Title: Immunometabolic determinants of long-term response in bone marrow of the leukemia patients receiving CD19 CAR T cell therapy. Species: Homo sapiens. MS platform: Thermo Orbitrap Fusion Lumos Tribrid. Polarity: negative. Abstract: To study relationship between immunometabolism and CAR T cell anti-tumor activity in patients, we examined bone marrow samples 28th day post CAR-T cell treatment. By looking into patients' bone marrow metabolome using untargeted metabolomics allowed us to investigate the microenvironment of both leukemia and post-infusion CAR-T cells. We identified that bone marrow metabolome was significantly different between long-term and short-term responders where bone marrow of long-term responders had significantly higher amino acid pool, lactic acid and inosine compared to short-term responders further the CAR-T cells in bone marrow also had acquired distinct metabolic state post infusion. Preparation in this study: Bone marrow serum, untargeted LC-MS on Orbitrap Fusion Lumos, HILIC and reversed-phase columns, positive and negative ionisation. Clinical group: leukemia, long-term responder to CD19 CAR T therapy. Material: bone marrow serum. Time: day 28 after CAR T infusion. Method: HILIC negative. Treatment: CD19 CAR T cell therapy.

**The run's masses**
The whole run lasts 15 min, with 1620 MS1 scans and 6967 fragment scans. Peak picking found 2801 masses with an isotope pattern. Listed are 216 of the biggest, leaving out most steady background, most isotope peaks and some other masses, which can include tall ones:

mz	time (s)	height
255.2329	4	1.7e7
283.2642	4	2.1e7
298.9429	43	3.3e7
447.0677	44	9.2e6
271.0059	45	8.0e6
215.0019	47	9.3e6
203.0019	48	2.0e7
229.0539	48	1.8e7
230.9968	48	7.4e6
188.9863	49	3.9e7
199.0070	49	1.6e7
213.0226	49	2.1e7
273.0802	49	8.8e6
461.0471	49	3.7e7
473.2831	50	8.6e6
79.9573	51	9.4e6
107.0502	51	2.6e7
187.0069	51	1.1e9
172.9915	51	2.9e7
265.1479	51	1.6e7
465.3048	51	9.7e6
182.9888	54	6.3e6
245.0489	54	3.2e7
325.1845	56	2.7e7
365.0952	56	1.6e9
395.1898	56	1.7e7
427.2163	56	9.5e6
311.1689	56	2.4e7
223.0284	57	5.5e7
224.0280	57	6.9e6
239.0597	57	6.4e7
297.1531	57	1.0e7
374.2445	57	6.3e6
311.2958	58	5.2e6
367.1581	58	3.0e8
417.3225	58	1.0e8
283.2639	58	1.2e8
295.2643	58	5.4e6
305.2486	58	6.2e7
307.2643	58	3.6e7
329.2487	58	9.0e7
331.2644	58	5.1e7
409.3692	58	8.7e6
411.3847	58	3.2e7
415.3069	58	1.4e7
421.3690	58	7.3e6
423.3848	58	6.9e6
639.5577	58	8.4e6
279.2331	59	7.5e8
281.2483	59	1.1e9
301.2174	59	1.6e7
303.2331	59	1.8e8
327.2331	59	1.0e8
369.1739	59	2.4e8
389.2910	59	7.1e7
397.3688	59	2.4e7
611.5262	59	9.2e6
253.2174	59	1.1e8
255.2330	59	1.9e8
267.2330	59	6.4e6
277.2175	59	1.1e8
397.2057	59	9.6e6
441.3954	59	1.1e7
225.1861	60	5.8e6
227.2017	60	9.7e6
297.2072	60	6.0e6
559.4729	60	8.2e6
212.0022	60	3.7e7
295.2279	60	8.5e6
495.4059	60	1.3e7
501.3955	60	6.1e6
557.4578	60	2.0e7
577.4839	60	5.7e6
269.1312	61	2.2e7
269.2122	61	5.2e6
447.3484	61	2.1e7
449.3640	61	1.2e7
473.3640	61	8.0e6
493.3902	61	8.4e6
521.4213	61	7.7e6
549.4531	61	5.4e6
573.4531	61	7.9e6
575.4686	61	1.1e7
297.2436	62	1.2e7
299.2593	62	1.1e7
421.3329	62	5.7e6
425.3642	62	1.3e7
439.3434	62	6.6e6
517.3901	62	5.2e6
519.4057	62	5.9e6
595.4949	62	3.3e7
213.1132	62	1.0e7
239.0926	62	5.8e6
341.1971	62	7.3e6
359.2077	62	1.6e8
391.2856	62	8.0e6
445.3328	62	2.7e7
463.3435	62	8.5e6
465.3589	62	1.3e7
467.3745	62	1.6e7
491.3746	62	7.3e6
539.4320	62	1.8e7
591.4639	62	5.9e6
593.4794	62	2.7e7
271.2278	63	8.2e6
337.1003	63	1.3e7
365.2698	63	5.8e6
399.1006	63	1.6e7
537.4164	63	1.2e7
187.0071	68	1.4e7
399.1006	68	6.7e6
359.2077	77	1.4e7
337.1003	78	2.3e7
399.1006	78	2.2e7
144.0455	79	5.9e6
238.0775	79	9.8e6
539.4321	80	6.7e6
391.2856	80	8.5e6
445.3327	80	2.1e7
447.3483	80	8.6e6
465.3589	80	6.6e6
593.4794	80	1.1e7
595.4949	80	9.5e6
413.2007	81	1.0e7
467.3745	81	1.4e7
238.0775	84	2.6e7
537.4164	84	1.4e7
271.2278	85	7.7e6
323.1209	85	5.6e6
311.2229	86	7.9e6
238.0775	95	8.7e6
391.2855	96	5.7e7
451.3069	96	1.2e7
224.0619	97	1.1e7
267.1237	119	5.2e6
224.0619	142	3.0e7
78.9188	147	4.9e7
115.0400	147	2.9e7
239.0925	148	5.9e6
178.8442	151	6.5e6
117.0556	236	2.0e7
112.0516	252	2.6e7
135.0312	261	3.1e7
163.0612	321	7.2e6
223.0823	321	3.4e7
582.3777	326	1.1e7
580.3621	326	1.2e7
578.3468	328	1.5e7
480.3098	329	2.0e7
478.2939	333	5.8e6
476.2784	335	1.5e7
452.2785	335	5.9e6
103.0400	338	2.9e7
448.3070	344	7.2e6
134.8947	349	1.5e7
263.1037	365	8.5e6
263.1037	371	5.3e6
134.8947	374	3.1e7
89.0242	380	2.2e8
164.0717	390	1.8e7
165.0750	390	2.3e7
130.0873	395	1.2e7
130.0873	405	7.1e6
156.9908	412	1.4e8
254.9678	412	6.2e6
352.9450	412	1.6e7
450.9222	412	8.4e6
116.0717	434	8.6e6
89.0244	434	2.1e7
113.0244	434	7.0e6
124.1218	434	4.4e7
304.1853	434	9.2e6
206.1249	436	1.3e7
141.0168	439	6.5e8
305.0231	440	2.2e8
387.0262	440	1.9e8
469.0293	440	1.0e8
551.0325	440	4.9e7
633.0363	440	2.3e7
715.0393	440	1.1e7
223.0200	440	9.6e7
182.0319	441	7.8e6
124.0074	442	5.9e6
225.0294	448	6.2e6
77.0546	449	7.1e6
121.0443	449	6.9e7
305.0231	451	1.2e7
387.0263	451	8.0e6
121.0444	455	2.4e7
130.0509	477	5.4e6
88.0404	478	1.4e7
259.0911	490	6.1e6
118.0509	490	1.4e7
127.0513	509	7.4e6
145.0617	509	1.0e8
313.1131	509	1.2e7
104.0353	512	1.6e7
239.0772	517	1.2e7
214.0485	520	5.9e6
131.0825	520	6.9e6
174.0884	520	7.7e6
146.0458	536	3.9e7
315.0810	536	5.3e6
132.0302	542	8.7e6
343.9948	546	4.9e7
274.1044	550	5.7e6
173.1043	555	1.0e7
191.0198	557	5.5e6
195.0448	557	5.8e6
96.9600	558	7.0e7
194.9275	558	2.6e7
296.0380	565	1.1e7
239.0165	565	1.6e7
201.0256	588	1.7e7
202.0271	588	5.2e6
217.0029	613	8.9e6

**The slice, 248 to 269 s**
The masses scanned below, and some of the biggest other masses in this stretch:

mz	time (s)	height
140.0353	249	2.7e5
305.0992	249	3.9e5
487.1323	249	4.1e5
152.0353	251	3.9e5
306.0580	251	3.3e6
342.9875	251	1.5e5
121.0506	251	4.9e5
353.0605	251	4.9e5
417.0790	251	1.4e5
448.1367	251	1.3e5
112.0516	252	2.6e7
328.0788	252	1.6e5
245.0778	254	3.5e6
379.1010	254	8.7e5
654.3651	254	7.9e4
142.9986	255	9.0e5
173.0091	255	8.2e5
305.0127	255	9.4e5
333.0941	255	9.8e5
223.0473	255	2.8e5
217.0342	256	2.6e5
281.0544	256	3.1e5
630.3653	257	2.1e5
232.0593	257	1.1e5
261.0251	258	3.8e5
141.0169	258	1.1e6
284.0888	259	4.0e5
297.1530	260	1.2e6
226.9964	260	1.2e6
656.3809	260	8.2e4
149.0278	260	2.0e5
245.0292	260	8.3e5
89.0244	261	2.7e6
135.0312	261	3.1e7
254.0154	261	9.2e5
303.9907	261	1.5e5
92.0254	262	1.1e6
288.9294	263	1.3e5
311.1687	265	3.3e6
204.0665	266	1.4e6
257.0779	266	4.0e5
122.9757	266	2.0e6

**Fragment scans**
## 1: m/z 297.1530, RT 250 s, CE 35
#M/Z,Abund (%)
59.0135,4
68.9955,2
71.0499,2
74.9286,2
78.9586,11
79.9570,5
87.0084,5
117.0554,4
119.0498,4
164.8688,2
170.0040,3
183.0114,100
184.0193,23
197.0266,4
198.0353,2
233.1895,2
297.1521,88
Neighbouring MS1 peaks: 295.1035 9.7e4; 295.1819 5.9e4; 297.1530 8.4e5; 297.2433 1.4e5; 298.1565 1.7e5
C16H25O3S-; most likely C16H26O3S as [M-H]-. No structure assigned. Class: Benzene and substituted derivatives.
Ranked candidates for C16H26O3S [M-H]-: 4-decan-3-ylbenzenesulfonic acid, CCCCCCCC(CC)c1ccc(S(=O)(=O)O)cc1: 0.12; 4-decan-2-ylbenzenesulfonic acid, CCCCCCCCC(C)c1ccc(S(=O)(=O)O)cc1: 0.07; 4-decylbenzenesulfonic acid, CCCCCCCCCCc1ccc(S(=O)(=O)O)cc1: 0.05; 4-decan-5-ylbenzenesulfonic acid, CCCCCC(CCCC)c1ccc(S(=O)(=O)O)cc1: 0.04; C10-LAS, CCCCCCC(CCC)c1ccc(S(=O)(=O)O)cc1: 0.04; none of these: 0.68

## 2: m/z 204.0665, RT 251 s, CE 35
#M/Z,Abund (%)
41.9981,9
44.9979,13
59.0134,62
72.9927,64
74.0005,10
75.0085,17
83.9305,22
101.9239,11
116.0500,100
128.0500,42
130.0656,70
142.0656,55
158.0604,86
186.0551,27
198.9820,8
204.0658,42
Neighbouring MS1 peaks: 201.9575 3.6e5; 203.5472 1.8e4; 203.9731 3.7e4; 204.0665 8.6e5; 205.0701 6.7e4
Neutral losses: CH2O2 (formic acid (or H2O + CO)) to 158.0604. Neutral formula C11H11NO3 ([M-H]-); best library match Indolelactic acid, SMILES O=C(O)C(O)Cc1c[nH]c2ccccc12.

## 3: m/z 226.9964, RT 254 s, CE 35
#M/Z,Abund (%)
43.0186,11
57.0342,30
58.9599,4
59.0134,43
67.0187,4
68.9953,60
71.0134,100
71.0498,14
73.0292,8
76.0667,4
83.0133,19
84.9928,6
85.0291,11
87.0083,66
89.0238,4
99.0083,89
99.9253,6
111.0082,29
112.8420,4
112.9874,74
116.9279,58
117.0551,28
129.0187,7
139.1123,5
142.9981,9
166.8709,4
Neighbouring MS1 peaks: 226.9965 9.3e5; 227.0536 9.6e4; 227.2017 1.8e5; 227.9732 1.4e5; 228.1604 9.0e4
C6H8ClO7-; most likely C6H8O7 as [M+Cl]-. No structure assigned. Another ion of the same compound would help confirm this.

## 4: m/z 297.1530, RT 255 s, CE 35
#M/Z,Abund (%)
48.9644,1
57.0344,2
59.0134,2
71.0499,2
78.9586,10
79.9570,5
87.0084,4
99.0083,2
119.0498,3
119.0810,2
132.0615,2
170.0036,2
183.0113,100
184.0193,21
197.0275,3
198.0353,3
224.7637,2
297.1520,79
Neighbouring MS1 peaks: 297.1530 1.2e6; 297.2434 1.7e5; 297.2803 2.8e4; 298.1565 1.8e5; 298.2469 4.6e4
C16H25O3S-; most likely C16H26O3S as [M-H]-. No structure assigned. Class: Benzene and substituted derivatives.
Ranked candidates for C16H26O3S [M-H]-: 4-decan-3-ylbenzenesulfonic acid, CCCCCCCC(CC)c1ccc(S(=O)(=O)O)cc1: 0.12; 4-decan-2-ylbenzenesulfonic acid, CCCCCCCCC(C)c1ccc(S(=O)(=O)O)cc1: 0.07; 4-decylbenzenesulfonic acid, CCCCCCCCCCc1ccc(S(=O)(=O)O)cc1: 0.05; 4-decan-5-ylbenzenesulfonic acid, CCCCCC(CCCC)c1ccc(S(=O)(=O)O)cc1: 0.04; C10-LAS, CCCCCCC(CCC)c1ccc(S(=O)(=O)O)cc1: 0.04; none of these: 0.68

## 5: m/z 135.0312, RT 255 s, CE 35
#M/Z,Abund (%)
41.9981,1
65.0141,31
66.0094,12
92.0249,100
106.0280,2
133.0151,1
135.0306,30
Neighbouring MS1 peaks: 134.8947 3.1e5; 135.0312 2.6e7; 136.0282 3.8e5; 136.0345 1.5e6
Composition C5H3N4O-; not identified further.

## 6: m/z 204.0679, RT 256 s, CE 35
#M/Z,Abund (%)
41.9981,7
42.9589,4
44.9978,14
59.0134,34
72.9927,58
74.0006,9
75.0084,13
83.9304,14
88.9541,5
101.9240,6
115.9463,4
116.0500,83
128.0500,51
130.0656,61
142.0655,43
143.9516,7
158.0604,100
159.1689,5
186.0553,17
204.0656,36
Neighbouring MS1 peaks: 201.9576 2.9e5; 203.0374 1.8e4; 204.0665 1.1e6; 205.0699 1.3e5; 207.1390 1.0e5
Composition C11H10NO3-; not identified further.

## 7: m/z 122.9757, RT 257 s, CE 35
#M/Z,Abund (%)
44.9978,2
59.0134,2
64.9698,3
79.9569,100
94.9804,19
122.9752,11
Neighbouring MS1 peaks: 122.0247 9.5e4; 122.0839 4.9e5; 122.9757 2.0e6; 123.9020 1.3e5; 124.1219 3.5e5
C2H3O4S-; most likely C2H4O4S as [M-H]-. No structure assigned. Class: Organic sulfonic acids and derivatives.
Ranked candidates for C2H4O4S [M-H]-: Sulfoacetaldehyde, O=CCS(=O)(=O)O: 0.48; oxirane-2-sulfonic acid, O=S(=O)(O)C1CO1: 0.04; none of these: 0.48

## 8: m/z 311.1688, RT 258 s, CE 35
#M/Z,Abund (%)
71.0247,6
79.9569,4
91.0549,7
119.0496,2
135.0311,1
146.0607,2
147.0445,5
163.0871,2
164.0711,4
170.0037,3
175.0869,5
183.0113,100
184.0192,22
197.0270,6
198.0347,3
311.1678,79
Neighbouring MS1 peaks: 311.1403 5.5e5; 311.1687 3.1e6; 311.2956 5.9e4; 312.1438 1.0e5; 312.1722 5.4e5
C17H27O3S-; most likely C17H28O3S as [M-H]-. No structure assigned.
Ranked candidates for C17H28O3S [M-H]-: 4-undecan-6-ylbenzenesulfonic acid, CCCCCC(CCCCC)c1ccc(S(=O)(=O)O)cc1: 0.04; 4-undecan-2-ylbenzenesulfonic acid, CCCCCCCCCC(C)c1ccc(S(=O)(=O)O)cc1: 0.04; 4-undecan-3-ylbenzenesulfonic acid, CCCCCCCCC(CC)c1ccc(S(=O)(=O)O)cc1: 0.03; C11-LAS, CCCCCCC(CCCC)c1ccc(S(=O)(=O)O)cc1: 0.03; none of these: 0.86

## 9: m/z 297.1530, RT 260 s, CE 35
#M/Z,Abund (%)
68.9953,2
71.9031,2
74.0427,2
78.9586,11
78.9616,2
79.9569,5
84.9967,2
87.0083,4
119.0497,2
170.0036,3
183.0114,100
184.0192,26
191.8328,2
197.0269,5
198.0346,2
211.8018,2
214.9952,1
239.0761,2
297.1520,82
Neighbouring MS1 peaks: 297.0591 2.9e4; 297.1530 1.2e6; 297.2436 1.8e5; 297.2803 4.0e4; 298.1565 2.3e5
Peaks explained: 197.0269 C9H9O3S-, 183.0114 C8H7O3S-. C16H25O3S-; most likely C16H26O3S as [M-H]-. No structure assigned.
Ranked candidates for C16H26O3S [M-H]-: 4-decan-3-ylbenzenesulfonic acid, CCCCCCCC(CC)c1ccc(S(=O)(=O)O)cc1: 0.12; 4-decan-2-ylbenzenesulfonic acid, CCCCCCCCC(C)c1ccc(S(=O)(=O)O)cc1: 0.07; 4-decylbenzenesulfonic acid, CCCCCCCCCCc1ccc(S(=O)(=O)O)cc1: 0.05; 4-decan-5-ylbenzenesulfonic acid, CCCCCC(CCCC)c1ccc(S(=O)(=O)O)cc1: 0.04; C10-LAS, CCCCCCC(CCC)c1ccc(S(=O)(=O)O)cc1: 0.04; none of these: 0.68

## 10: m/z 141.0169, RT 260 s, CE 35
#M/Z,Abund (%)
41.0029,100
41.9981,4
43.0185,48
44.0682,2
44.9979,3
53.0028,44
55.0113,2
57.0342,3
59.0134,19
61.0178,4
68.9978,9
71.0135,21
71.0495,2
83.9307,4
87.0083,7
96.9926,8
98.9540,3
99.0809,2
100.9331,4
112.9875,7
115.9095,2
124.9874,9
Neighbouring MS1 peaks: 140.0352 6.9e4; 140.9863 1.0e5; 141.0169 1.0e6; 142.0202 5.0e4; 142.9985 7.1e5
Composition C4H6NaO4-; not identified further. Another ion of the same compound would help confirm this.

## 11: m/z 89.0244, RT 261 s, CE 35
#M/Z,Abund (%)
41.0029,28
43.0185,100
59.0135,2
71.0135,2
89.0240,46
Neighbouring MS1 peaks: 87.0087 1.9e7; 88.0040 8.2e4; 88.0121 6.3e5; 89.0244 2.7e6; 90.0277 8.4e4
Composition C3H5O3-; not identified further.

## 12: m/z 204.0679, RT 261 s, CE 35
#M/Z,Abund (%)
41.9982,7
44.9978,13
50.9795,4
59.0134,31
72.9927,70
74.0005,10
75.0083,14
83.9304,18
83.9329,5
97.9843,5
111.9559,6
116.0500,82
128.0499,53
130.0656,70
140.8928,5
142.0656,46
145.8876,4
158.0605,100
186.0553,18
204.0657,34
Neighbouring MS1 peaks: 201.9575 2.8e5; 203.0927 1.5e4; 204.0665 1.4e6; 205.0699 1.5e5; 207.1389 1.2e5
Assigned product ions: 158.0605 C10H8NO-, 116.0500 C8H6N-, 72.9927 C2HO3-. Composition C11H10NO3-; not identified further.

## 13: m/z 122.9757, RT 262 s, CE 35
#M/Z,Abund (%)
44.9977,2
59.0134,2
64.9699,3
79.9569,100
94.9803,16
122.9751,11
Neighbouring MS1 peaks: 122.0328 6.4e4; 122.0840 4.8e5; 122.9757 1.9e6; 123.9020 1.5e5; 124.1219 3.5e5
C2H3O4S-; most likely C2H4O4S as [M-H]-. No structure assigned.
Ranked candidates for C2H4O4S [M-H]-: Sulfoacetaldehyde, O=CCS(=O)(=O)O: 0.48; oxirane-2-sulfonic acid, O=S(=O)(O)C1CO1: 0.04; none of these: 0.48

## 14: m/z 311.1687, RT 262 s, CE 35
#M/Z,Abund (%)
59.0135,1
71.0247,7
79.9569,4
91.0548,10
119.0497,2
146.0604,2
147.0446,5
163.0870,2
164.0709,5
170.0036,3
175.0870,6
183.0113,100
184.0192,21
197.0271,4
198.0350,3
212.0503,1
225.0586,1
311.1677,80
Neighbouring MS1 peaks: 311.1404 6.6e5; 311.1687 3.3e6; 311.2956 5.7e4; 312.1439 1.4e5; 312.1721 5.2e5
C17H27O3S-; most likely C17H28O3S as [M-H]-. No structure assigned.
Ranked candidates for C17H28O3S [M-H]-: 4-undecan-6-ylbenzenesulfonic acid, CCCCCC(CCCCC)c1ccc(S(=O)(=O)O)cc1: 0.04; 4-undecan-2-ylbenzenesulfonic acid, CCCCCCCCCC(C)c1ccc(S(=O)(=O)O)cc1: 0.04; 4-undecan-3-ylbenzenesulfonic acid, CCCCCCCCC(CC)c1ccc(S(=O)(=O)O)cc1: 0.03; C11-LAS, CCCCCCC(CCCC)c1ccc(S(=O)(=O)O)cc1: 0.03; none of these: 0.86

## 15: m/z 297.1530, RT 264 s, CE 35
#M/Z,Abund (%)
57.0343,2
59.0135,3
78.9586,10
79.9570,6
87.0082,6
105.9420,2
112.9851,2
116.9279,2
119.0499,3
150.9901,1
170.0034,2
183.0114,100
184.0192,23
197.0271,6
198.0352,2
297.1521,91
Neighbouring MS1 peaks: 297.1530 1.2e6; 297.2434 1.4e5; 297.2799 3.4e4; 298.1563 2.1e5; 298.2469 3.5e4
C16H25O3S-; most likely C16H26O3S as [M-H]-. No structure assigned.
Ranked candidates for C16H26O3S [M-H]-: 4-decan-3-ylbenzenesulfonic acid, CCCCCCCC(CC)c1ccc(S(=O)(=O)O)cc1: 0.12; 4-decan-2-ylbenzenesulfonic acid, CCCCCCCCC(C)c1ccc(S(=O)(=O)O)cc1: 0.07; 4-decylbenzenesulfonic acid, CCCCCCCCCCc1ccc(S(=O)(=O)O)cc1: 0.05; 4-decan-5-ylbenzenesulfonic acid, CCCCCC(CCCC)c1ccc(S(=O)(=O)O)cc1: 0.04; C10-LAS, CCCCCCC(CCC)c1ccc(S(=O)(=O)O)cc1: 0.04; none of these: 0.68

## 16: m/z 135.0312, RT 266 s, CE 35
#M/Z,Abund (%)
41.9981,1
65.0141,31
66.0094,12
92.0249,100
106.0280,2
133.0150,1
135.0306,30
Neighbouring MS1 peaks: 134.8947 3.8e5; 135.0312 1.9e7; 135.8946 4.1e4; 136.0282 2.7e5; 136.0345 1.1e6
Composition C5H3N4O-; not identified further.

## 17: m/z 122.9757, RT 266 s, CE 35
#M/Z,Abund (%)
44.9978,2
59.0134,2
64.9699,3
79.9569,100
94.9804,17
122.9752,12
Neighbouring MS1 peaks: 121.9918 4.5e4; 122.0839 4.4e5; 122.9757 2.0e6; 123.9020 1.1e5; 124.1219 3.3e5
C2H3O4S-; most likely C2H4O4S as [M-H]-. No structure assigned.
Ranked candidates for C2H4O4S [M-H]-: Sulfoacetaldehyde, O=CCS(=O)(=O)O: 0.48; oxirane-2-sulfonic acid, O=S(=O)(O)C1CO1: 0.04; none of these: 0.48

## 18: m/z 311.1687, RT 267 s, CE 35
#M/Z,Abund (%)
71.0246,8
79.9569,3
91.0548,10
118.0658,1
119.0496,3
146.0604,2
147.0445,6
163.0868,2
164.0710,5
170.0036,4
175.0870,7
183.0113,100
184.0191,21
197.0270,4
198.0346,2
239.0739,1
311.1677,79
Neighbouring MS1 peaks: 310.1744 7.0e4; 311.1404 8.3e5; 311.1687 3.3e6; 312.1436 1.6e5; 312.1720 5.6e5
C17H27O3S-; most likely C17H28O3S as [M-H]-. No structure assigned.
Ranked candidates for C17H28O3S [M-H]-: 4-undecan-6-ylbenzenesulfonic acid, CCCCCC(CCCCC)c1ccc(S(=O)(=O)O)cc1: 0.04; 4-undecan-2-ylbenzenesulfonic acid, CCCCCCCCCC(C)c1ccc(S(=O)(=O)O)cc1: 0.04; 4-undecan-3-ylbenzenesulfonic acid, CCCCCCCCC(CC)c1ccc(S(=O)(=O)O)cc1: 0.03; C11-LAS, CCCCCCC(CCCC)c1ccc(S(=O)(=O)O)cc1: 0.03; none of these: 0.86

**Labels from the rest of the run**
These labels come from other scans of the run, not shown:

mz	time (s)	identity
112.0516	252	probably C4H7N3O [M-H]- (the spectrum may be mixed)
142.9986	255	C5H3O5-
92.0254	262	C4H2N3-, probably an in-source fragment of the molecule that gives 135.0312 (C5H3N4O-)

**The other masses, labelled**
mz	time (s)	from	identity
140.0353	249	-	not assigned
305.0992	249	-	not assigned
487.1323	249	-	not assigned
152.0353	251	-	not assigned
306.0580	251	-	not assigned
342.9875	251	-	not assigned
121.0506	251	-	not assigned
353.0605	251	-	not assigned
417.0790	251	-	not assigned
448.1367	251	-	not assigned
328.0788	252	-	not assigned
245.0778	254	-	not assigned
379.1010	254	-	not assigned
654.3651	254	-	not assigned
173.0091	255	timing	probably [M-H-H2O]- of the molecule that gives 226.9964 (C6H8O7)
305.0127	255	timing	probably [M+CF3COO]- of the molecule that gives 226.9964 (C6H8O7)
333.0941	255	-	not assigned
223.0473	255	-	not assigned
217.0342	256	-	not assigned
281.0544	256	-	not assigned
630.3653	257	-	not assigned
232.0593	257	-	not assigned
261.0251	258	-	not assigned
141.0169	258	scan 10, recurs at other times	probably C4H6NaO4- (perhaps background, or a peak's tail)
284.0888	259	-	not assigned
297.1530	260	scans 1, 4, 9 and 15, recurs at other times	probably C16H26O3S [M-H]- (perhaps background, or a peak's tail)
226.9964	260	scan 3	probably C6H8O7 [M+Cl]-
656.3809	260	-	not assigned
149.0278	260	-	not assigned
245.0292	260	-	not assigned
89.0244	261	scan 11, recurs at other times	C3H5O3- (perhaps background, or a peak's tail)
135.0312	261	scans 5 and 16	C5H3N4O-
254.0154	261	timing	probably [M+NO3]- of the molecule that gives 226.9964 (C6H8O7)
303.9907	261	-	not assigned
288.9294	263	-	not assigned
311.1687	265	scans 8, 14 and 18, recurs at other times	probably C17H28O3S [M-H]- (perhaps background, or a peak's tail)
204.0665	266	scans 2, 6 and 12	putatively Indolelactic acid, C11H11NO3 [M-H]-
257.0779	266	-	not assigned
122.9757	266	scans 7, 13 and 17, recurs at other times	probably C2H4O4S [M-H]- (perhaps background, or a peak's tail)

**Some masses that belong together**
- At 260 s, 4 masses probably come from one molecule, C6H8O7: 226.9964 [M+Cl]-, 254.0154 [M+NO3]-, 305.0127 [M+CF3COO]- and 173.0091 [M-H-H2O]-.